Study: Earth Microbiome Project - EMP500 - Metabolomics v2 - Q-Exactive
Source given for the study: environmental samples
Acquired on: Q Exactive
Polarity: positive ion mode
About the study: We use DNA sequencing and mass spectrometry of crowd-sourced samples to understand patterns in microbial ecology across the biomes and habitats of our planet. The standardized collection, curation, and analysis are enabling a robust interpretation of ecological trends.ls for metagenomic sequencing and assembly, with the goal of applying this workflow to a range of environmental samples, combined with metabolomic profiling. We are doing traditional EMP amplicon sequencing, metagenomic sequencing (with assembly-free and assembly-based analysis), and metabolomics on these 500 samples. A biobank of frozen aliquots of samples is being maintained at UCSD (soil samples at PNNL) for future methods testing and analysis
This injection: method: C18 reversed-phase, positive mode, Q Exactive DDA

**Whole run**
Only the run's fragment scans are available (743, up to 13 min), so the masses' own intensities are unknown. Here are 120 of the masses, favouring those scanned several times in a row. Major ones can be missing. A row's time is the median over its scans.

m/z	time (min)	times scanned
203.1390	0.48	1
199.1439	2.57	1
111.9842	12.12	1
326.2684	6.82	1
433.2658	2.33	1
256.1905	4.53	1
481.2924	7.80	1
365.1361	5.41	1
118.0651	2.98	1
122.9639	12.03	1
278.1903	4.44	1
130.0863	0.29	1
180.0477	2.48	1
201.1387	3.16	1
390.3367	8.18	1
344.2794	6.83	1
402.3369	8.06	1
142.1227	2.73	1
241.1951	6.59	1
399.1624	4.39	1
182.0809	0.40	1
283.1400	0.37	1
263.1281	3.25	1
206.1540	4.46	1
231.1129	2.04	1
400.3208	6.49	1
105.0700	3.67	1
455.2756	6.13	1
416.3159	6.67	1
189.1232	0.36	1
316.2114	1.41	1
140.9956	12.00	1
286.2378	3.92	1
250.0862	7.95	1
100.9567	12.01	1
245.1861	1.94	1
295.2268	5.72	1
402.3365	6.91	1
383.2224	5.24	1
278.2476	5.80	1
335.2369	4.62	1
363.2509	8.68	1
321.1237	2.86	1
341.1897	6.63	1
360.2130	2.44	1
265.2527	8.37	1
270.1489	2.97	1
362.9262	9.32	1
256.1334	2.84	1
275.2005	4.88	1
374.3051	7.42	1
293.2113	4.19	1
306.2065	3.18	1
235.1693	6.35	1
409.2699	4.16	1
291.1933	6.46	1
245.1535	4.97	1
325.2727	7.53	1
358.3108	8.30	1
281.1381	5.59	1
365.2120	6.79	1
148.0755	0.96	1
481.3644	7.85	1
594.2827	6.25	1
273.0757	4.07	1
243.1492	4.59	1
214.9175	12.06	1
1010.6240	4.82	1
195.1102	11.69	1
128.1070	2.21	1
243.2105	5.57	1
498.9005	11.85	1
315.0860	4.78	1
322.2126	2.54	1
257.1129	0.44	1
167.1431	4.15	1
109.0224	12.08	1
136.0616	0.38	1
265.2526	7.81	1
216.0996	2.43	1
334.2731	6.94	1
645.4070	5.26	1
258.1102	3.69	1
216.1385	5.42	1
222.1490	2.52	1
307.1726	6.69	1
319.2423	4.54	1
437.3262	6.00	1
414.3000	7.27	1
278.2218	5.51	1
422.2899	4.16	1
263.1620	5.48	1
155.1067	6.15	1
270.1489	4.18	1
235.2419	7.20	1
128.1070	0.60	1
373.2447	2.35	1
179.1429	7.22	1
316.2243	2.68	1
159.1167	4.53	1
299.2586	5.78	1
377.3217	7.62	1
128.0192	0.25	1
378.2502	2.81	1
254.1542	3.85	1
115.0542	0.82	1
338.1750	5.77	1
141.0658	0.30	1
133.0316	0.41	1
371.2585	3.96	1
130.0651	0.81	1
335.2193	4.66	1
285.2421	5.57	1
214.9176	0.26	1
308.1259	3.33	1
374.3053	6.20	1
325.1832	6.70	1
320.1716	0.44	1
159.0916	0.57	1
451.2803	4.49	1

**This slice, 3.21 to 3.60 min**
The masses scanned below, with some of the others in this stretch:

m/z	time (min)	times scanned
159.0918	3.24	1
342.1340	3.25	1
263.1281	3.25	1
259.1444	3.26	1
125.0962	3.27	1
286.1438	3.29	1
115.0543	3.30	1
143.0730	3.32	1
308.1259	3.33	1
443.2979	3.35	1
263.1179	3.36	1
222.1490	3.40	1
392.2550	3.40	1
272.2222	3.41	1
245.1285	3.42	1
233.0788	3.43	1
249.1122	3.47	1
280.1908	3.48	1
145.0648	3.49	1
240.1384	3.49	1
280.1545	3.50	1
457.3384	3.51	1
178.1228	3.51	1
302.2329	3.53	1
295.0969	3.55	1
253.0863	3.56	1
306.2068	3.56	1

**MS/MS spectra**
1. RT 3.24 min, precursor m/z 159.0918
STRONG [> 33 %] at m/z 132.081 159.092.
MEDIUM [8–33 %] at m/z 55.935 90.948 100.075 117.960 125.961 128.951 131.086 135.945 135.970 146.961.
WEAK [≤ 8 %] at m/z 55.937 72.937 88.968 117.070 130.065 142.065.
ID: Ion formula C10H11N2+; adduct and structure open. This scan alone may not settle the call.

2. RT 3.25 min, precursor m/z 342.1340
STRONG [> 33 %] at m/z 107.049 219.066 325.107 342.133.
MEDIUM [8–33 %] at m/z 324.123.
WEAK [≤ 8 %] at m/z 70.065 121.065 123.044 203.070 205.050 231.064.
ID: Ion formula C19H20NO5+; adduct and structure open.
Fragment ions: m/z 70.065 C4H8N+; m/z 107.049 C7H7O+; m/z 121.065 C8H9O+; m/z 123.044 C7H7O2+; m/z 203.070 C12H11O3+; m/z 205.050 C11H9O4+; m/z 219.066 C12H11O4+; m/z 324.123 C19H18NO4+; m/z 325.107 C19H17O5+; m/z 342.133 C19H20NO5+ (precursor)

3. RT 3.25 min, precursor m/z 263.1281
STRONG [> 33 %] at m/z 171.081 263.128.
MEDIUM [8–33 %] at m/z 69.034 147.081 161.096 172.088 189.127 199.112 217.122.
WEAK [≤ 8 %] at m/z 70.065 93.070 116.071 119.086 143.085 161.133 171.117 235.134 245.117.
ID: Putatively Austricine (C15H18O4, [M+H]+): C1(O)CC(C)=C2C(=O)C=C(C)C2C2OC(=O)C(C)C12 Alternative with the same formula: CC1=C2C(=O)CC(C)=C2C2OC(=O)C(C)C2C(O)C1.
Fragment ions: m/z 69.034 C4H5O+; m/z 93.070 C7H9+; m/z 119.086 C9H11+; m/z 143.085 C11H11+; m/z 147.081 C10H11O+; m/z 161.096 C11H13O+; m/z 161.133 C12H17+; m/z 171.081 C12H11O+; m/z 171.117 C13H15+; m/z 172.088 C12H12O+•; m/z 189.127 C13H17O+; m/z 199.112 C14H15O+; m/z 217.122 C14H17O2+; m/z 235.134 C14H19O3+; m/z 245.117 C15H17O3+; m/z 263.128 C15H19O4+ (precursor)

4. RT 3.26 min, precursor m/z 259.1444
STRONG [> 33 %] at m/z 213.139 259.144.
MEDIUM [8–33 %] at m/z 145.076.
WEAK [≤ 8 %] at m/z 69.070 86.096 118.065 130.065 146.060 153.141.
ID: Ion C15H19N2O2+, likely [M+H]+ of C15H18N2O2; structure open.
Fragment ions: m/z 69.070 C5H9+; m/z 86.096 C5H12N+; m/z 118.065 C8H8N+; m/z 130.065 C9H8N+; m/z 145.076 C9H9N2+; m/z 146.060 C9H8NO+; m/z 213.139 C14H17N2+; m/z 259.144 C15H19N2O2+ (precursor)
Structure candidates for C15H18N2O2 [M+H]+, most likely first: CCC(C)C(N=Cc1c[nH]c2ccccc12)C(=O)O (in silico), p=14%; 2-(1H-indol-3-ylmethylideneamino)-4-methylpentanoic acid, CC(C)CC(N=Cc1c[nH]c2ccccc12)C(=O)O, p=9%; not listed, p=77%

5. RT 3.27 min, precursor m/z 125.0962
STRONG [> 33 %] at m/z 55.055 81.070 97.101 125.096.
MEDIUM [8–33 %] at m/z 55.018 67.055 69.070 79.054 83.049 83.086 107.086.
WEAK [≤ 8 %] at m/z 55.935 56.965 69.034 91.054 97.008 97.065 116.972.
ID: Ion C8H13O+, likely [M+H]+ of C8H12O; structure open.
Fragment ions: m/z 55.018 C3H3O+; m/z 55.055 C4H7+; m/z 67.055 C5H7+; m/z 69.034 C4H5O+; m/z 69.070 C5H9+; m/z 79.054 C6H7+; m/z 81.070 C6H9+; m/z 83.049 C5H7O+; m/z 83.086 C6H11+; m/z 91.054 C7H7+; m/z 97.101 C7H13+; m/z 107.086 C8H11+; m/z 125.096 C8H13O+ (precursor)

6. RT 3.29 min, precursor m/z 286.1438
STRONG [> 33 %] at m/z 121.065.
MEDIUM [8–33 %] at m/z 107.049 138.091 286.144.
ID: [M+H]+ of C17H19NO3, probably 3-(4-hydroxyphenyl)-N-[2-(4-hydroxyphenyl)ethyl]propanamide, O=C(CCc1ccc(O)cc1)NCCc1ccc(O)cc1.
Fragment ions: m/z 107.049 C7H7O+ hydroxybenzyl; m/z 121.065 C8H9O+; m/z 138.091 C8H12NO+; m/z 286.144 C17H20NO3+ (precursor)
Structure candidates for C17H19NO3 [M+H]+, most likely first: 3-(4-hydroxyphenyl)-N-[2-(4-hydroxyphenyl)ethyl]propanamide, O=C(CCc1ccc(O)cc1)NCCc1ccc(O)cc1, p=72%; not listed, p=28%

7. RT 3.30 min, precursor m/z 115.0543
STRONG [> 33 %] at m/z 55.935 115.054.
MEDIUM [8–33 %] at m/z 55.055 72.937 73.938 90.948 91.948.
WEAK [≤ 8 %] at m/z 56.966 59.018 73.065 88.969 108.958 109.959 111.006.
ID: Likely inorganic or metal-containing ion.

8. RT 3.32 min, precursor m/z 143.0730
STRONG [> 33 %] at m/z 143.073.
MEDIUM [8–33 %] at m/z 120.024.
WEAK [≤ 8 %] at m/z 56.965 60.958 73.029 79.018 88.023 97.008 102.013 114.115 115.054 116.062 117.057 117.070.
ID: No annotation.

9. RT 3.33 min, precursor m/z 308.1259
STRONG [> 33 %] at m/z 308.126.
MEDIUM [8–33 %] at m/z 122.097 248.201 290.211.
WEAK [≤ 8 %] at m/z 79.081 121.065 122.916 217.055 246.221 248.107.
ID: Comes out with scan 6, and together they fit one molecule, C17H19NO3, as [M+H]+ there and [M+Na]+ here. So this ion is probably C17H19NNaO3+.

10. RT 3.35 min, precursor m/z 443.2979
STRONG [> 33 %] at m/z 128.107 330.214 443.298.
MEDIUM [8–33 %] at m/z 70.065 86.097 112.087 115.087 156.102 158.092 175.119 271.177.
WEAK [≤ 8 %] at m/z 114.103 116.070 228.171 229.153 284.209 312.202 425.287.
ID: Ion C20H39N6O5+, likely [M+H]+ of C20H38N6O5; structure open.
Fragment ions: m/z 70.065 C4H8N+; m/z 86.097 C5H12N+; m/z 112.087 C5H10N3+; m/z 115.087 C5H11N2O+; m/z 116.070 C5H10NO2+; m/z 128.107 C7H14NO+; m/z 156.102 C8H14NO2+; m/z 158.092 C6H12N3O2+; m/z 175.119 C6H15N4O2+; m/z 228.171 C11H22N3O2+; m/z 271.177 C12H23N4O3+; m/z 284.209 C13H26N5O2+; m/z 312.202 C14H26N5O3+; m/z 330.214 C14H28N5O4+; m/z 425.287 C20H37N6O4+; m/z 443.298 C20H39N6O5+ (precursor)

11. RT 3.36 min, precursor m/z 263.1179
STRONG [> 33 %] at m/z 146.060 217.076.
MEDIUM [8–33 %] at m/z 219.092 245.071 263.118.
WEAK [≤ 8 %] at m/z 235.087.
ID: Ion formula C17H15N2O+; adduct and structure open.
Fragment ions: m/z 146.060 C9H8NO+; m/z 217.076 C15H9N2+; m/z 219.092 C15H11N2+; m/z 235.087 C15H11N2O+; m/z 263.118 C17H15N2O+ (precursor)

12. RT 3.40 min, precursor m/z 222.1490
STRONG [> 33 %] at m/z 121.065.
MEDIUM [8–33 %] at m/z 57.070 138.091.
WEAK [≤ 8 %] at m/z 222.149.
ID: C13H19NO2, seen as [M+H]+. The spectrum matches C5:0 Tyramine, CCCCC(=O)NCCc1ccc(O)cc1 (MSI level 2).
Fragment ions: m/z 57.070 C4H9+; m/z 121.065 C8H9O+; m/z 138.091 C8H12NO+; m/z 222.149 C13H20NO2+ (precursor)

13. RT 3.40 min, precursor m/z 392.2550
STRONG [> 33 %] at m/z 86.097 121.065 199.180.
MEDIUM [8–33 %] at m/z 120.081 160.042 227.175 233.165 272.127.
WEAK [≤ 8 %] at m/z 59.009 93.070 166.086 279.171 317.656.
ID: [M+H]+ of C21H33N3O4; a weak lead is Leu-Leu-Phe, CC(C)CC(N)C(=O)NC(CC(C)C)C(=O)NC(Cc1ccccc1)C(=O)O or something close to it. Class: Polypeptides.
Fragment ions: m/z 86.097 C5H12N+; m/z 93.070 C7H9+; m/z 120.081 C8H10N+; m/z 121.065 C8H9O+; m/z 166.086 C9H12NO2+; m/z 199.180 C11H23N2O+; m/z 227.175 C12H23N2O2+; m/z 233.165 C14H21N2O+; m/z 279.171 C15H23N2O3+
Structure candidates for C21H33N3O4 [M+H]+, most likely first: Leu-Leu-Phe, CC(C)CC(N)C(=O)NC(CC(C)C)C(=O)NC(Cc1ccccc1)C(=O)O, p=21%; Ile-Leu-Phe, CCC(C)C(N)C(=O)NC(CC(C)C)C(=O)NC(Cc1ccccc1)C(=O)O, p=5%; Leu-Ile-Phe, CCC(C)C(NC(=O)C(N)CC(C)C)C(=O)NC(Cc1ccccc1)C(=O)O, p=5%; Ile-Ile-Phe, CCC(C)C(N)C(=O)NC(C(=O)NC(Cc1ccccc1)C(=O)O)C(C)CC, p=4%; not listed, p=65%

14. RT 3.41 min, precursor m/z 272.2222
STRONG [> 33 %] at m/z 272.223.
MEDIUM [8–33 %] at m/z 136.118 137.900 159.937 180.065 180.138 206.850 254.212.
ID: Ion formula C15H30NO3+; adduct and structure open.

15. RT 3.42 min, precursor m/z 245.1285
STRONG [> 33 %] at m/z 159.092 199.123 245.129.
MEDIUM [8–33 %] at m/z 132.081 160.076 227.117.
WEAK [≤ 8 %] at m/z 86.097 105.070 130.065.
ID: Ion formula C14H17N2O2+; adduct and structure open.
Fragment ions: m/z 86.097 C5H12N+; m/z 132.081 C9H10N+; m/z 159.092 C10H11N2+; m/z 160.076 C10H10NO+; m/z 199.123 C13H15N2+; m/z 227.117 C14H15N2O+; m/z 245.129 C14H17N2O2+ (precursor)
Structure candidates, most likely first: CC=CC(=O)NCCc1c[nH]c2ccc(O)cc12 as [M+H]+ (in silico), p=7%; N-[2-(5-hydroxy-1H-indol-3-yl)ethyl]cyclopropanecarboxamide, O=C(NCCc1c[nH]c2ccc(O)cc12)C1CC1 as [M+H]+, p=6%; CCC(O)C(=O)NCCc1c[nH]c2ccc(O)cc12 as [M+H-H2O]+ (in silico), p=3%; not listed, p=84%

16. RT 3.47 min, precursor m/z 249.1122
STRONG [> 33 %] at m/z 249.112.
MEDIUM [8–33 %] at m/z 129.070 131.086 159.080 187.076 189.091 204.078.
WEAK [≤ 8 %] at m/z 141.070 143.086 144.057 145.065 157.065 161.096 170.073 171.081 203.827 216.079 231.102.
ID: Ion formula C14H17O4+; adduct and structure open.
Fragment ions: m/z 129.070 C10H9+; m/z 131.086 C10H11+; m/z 141.070 C11H9+; m/z 143.086 C11H11+; m/z 144.057 C10H8O+•; m/z 145.065 C10H9O+; m/z 157.065 C11H9O+; m/z 159.080 C11H11O+; m/z 161.096 C11H13O+; m/z 170.073 C12H10O+•; m/z 171.081 C12H11O+; m/z 187.076 C12H11O2+; m/z 189.091 C12H13O2+; m/z 204.078 C12H12O3+•; m/z 216.079 C13H12O3+•; m/z 231.102 C14H15O3+; m/z 249.112 C14H17O4+ (precursor)

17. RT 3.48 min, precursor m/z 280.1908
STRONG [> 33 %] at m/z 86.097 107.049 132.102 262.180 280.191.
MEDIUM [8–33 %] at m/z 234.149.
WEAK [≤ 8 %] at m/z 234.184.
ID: Ion formula C16H26NO3+; adduct and structure open.
Fragment ions: m/z 86.097 C5H12N+; m/z 107.049 C7H7O+; m/z 132.102 C6H14NO2+; m/z 234.149 C14H20NO2+; m/z 234.184 C15H24NO+; m/z 262.180 C16H24NO2+; m/z 280.191 C16H26NO3+ (precursor)
Structure candidates for C16H25NO3 [M+H]+, most likely first: CCC(C)C(NC(C)CCc1ccc(O)cc1)C(=O)O (in silico), p=7%; CC(C)CC(NC(C)CCc1ccc(O)cc1)C(=O)O, p=7%; 2-[4-(4-hydroxyphenyl)butan-2-ylamino]hexanoic acid, CCCCC(NC(C)CCc1ccc(O)cc1)C(=O)O, p=6%; not listed, p=80%

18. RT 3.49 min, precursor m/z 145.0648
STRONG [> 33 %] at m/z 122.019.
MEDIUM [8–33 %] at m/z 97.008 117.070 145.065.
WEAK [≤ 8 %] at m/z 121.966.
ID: Best ion formula, uncertain: C10H9O+. May be an in-source fragment. Some main peaks are unassigned, so the spectrum may be mixed.

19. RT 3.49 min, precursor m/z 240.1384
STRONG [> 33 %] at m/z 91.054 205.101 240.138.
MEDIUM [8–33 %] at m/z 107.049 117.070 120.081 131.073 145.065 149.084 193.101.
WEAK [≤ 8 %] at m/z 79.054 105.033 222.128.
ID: Tentatively 3-amino-1,4-diphenylbutan-2-one, NC(Cc1ccccc1)C(=O)Cc1ccccc1 (C16H17NO, [M+H]+).
Fragment ions: m/z 79.054 C6H7+; m/z 91.054 C7H7+; m/z 107.049 C7H7O+; m/z 117.070 C9H9+; m/z 120.081 C8H10N+; m/z 131.073 C9H9N+•; m/z 145.065 C10H9O+; m/z 149.084 C9H11NO+•; m/z 193.101 C15H13+; m/z 205.101 C16H13+; m/z 222.128 C16H16N+; m/z 240.138 C16H18NO+ (precursor)
Structure candidates for C16H17NO [M+H]+, most likely first: 3-amino-1,4-diphenylbutan-2-one, NC(Cc1ccccc1)C(=O)Cc1ccccc1, p=50%; not listed, p=50%

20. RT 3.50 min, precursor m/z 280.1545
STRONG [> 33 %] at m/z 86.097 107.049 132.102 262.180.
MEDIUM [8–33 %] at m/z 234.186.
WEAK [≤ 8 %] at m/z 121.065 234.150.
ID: Ion formula C15H22NO4+; adduct and structure open.
Fragment ions: m/z 86.097 C5H12N+; m/z 107.049 C7H7O+; m/z 132.102 C6H14NO2+; m/z 234.150 C14H20NO2+

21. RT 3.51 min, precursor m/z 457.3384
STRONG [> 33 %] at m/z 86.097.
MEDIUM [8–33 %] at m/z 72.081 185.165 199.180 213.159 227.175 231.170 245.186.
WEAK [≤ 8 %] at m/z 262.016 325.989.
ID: Ion C23H45N4O5+, likely [M+H]+ of C23H44N4O5; structure open.
Fragment ions: m/z 72.081 C4H10N+; m/z 86.097 C5H12N+; m/z 185.165 C10H21N2O+; m/z 199.180 C11H23N2O+; m/z 213.159 C11H21N2O2+; m/z 227.175 C12H23N2O2+; m/z 231.170 C11H23N2O3+; m/z 245.186 C12H25N2O3+

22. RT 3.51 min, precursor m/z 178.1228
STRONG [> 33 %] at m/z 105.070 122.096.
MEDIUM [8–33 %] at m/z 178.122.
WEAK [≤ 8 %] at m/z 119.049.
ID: [M+H]+ of C11H15NO, probably N-Phenethylpropionamide, CCC(=O)NCCc1ccccc1.
Fragment ions: m/z 105.070 C8H9+; m/z 119.049 C8H7O+; m/z 122.096 C8H12N+; m/z 178.122 C11H16NO+ (precursor)
Structure candidates for C11H15NO [M+H]+, most likely first: N-Phenethylpropionamide, CCC(=O)NCCc1ccccc1, p=77%; not listed, p=23%

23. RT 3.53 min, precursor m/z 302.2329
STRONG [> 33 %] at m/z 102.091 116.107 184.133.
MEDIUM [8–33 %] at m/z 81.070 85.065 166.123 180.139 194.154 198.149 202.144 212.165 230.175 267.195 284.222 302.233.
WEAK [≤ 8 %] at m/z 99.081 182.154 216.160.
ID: Ion formula C16H32NO4+; adduct and structure open.
Fragment ions: m/z 81.070 C6H9+; m/z 85.065 C5H9O+; m/z 99.081 C6H11O+; m/z 102.091 C5H12NO+; m/z 116.107 C6H14NO+; m/z 166.123 C10H16NO+; m/z 182.154 C11H20NO+; m/z 184.133 C10H18NO2+; m/z 198.149 C11H20NO2+; m/z 202.144 C10H20NO3+; m/z 212.165 C12H22NO2+; m/z 216.160 C11H22NO3+; m/z 230.175 C12H24NO3+; m/z 267.195 C16H27O3+; m/z 284.222 C16H30NO3+; m/z 302.233 C16H32NO4+ (precursor)

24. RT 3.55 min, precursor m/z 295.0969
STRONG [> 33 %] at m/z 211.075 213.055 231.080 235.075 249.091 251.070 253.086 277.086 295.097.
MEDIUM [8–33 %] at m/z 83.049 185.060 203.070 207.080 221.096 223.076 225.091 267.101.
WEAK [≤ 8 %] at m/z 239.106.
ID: Ion formula C18H15O4+; adduct and structure open.
Fragment ions: m/z 83.049 C5H7O+; m/z 185.060 C12H9O2+; m/z 203.070 C12H11O3+; m/z 207.080 C15H11O+; m/z 211.075 C14H11O2+; m/z 213.055 C13H9O3+; m/z 221.096 C16H13O+; m/z 223.076 C15H11O2+; m/z 225.091 C15H13O2+; m/z 231.080 C17H11O+; m/z 235.075 C16H11O2+; m/z 239.106 C16H15O2+; m/z 249.091 C17H13O2+; m/z 251.070 C16H11O3+; m/z 253.086 C16H13O3+; m/z 267.101 C17H15O3+; m/z 277.086 C18H13O3+; m/z 295.097 C18H15O4+ (precursor)

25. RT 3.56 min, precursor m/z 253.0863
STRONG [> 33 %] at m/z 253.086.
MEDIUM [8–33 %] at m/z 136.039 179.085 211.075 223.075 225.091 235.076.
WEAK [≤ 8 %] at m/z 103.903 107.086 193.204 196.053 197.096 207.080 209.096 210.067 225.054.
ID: Ion formula C16H13O3+; adduct and structure open.
Fragment ions: m/z 179.085 C14H11+; m/z 196.053 C13H8O2+•; m/z 197.096 C14H13O+; m/z 207.080 C15H11O+; m/z 209.096 C15H13O+; m/z 210.067 C14H10O2+•; m/z 211.075 C14H11O2+; m/z 223.075 C15H11O2+; m/z 225.054 C14H9O3+; m/z 225.091 C15H13O2+; m/z 235.076 C16H11O2+; m/z 253.086 C16H13O3+ (precursor)

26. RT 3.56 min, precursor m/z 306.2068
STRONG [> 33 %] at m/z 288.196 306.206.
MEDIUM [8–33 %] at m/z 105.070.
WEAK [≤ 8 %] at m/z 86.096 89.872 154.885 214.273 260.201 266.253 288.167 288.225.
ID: Ion C18H28NO3+, likely [M+H]+ of C18H27NO3; structure open.
Fragment ions: m/z 86.096 C5H12N+; m/z 105.070 C8H9+; m/z 260.201 C17H26NO+; m/z 288.196 C18H26NO2+; m/z 306.206 C18H28NO3+ (precursor)
Structure candidates for C18H27NO3 [M+H]+, most likely first: COc1cc2c(cc1O)CCN1CC(CC(C)C)C(O)CC21, p=11%; CC(C)CC1CN2CCc3cc(O)c(CO)cc3C2CC1O, p=4%; not listed, p=85%

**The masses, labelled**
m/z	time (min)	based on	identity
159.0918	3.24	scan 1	probably C10H11N2+
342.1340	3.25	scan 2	C19H20NO5+
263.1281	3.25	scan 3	putatively Austricine or an isomer, C15H18O4 [M+H]+
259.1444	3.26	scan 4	probably C15H18N2O2 [M+H]+
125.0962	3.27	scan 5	probably C8H12O [M+H]+
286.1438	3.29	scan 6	likely 3-(4-hydroxyphenyl)-N-[2-(4-hydroxyphenyl)ethyl]propanamide, C17H19NO3 [M+H]+
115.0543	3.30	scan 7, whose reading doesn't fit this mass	unlabelled
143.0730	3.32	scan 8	unlabelled
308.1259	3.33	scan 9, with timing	probably [M+Na]+ of the molecule that gives 286.1438 (C17H19NO3)
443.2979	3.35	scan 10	probably C20H38N6O5 [M+H]+
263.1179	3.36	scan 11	C17H15N2O+
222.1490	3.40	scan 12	putatively C5:0 Tyramine, C13H19NO2 [M+H]+
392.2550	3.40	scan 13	tentatively Leu-Leu-Phe or an isomer, C21H33N3O4 [M+H]+
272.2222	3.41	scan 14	probably C15H30NO3+
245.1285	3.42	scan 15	C14H17N2O2+
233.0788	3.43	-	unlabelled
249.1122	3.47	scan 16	C14H17O4+
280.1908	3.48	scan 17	C16H26NO3+
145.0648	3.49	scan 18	tentatively C10H9O+ (the spectrum may be mixed)
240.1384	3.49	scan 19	tentatively 3-amino-1,4-diphenylbutan-2-one, C16H17NO [M+H]+
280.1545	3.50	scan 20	C15H22NO4+
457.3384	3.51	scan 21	probably C23H44N4O5 [M+H]+
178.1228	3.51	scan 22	likely N-Phenethylpropionamide, C11H15NO [M+H]+
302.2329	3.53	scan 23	C16H32NO4+
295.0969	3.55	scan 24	C18H15O4+
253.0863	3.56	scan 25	C16H13O3+
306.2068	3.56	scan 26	probably C18H27NO3 [M+H]+

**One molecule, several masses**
- At 3.29 min, 2 masses probably come from one molecule, likely 3-(4-hydroxyphenyl)-N-[2-(4-hydroxyphenyl)ethyl]propanamide (C17H19NO3): 286.1438 [M+H]+ and 308.1259 [M+Na]+.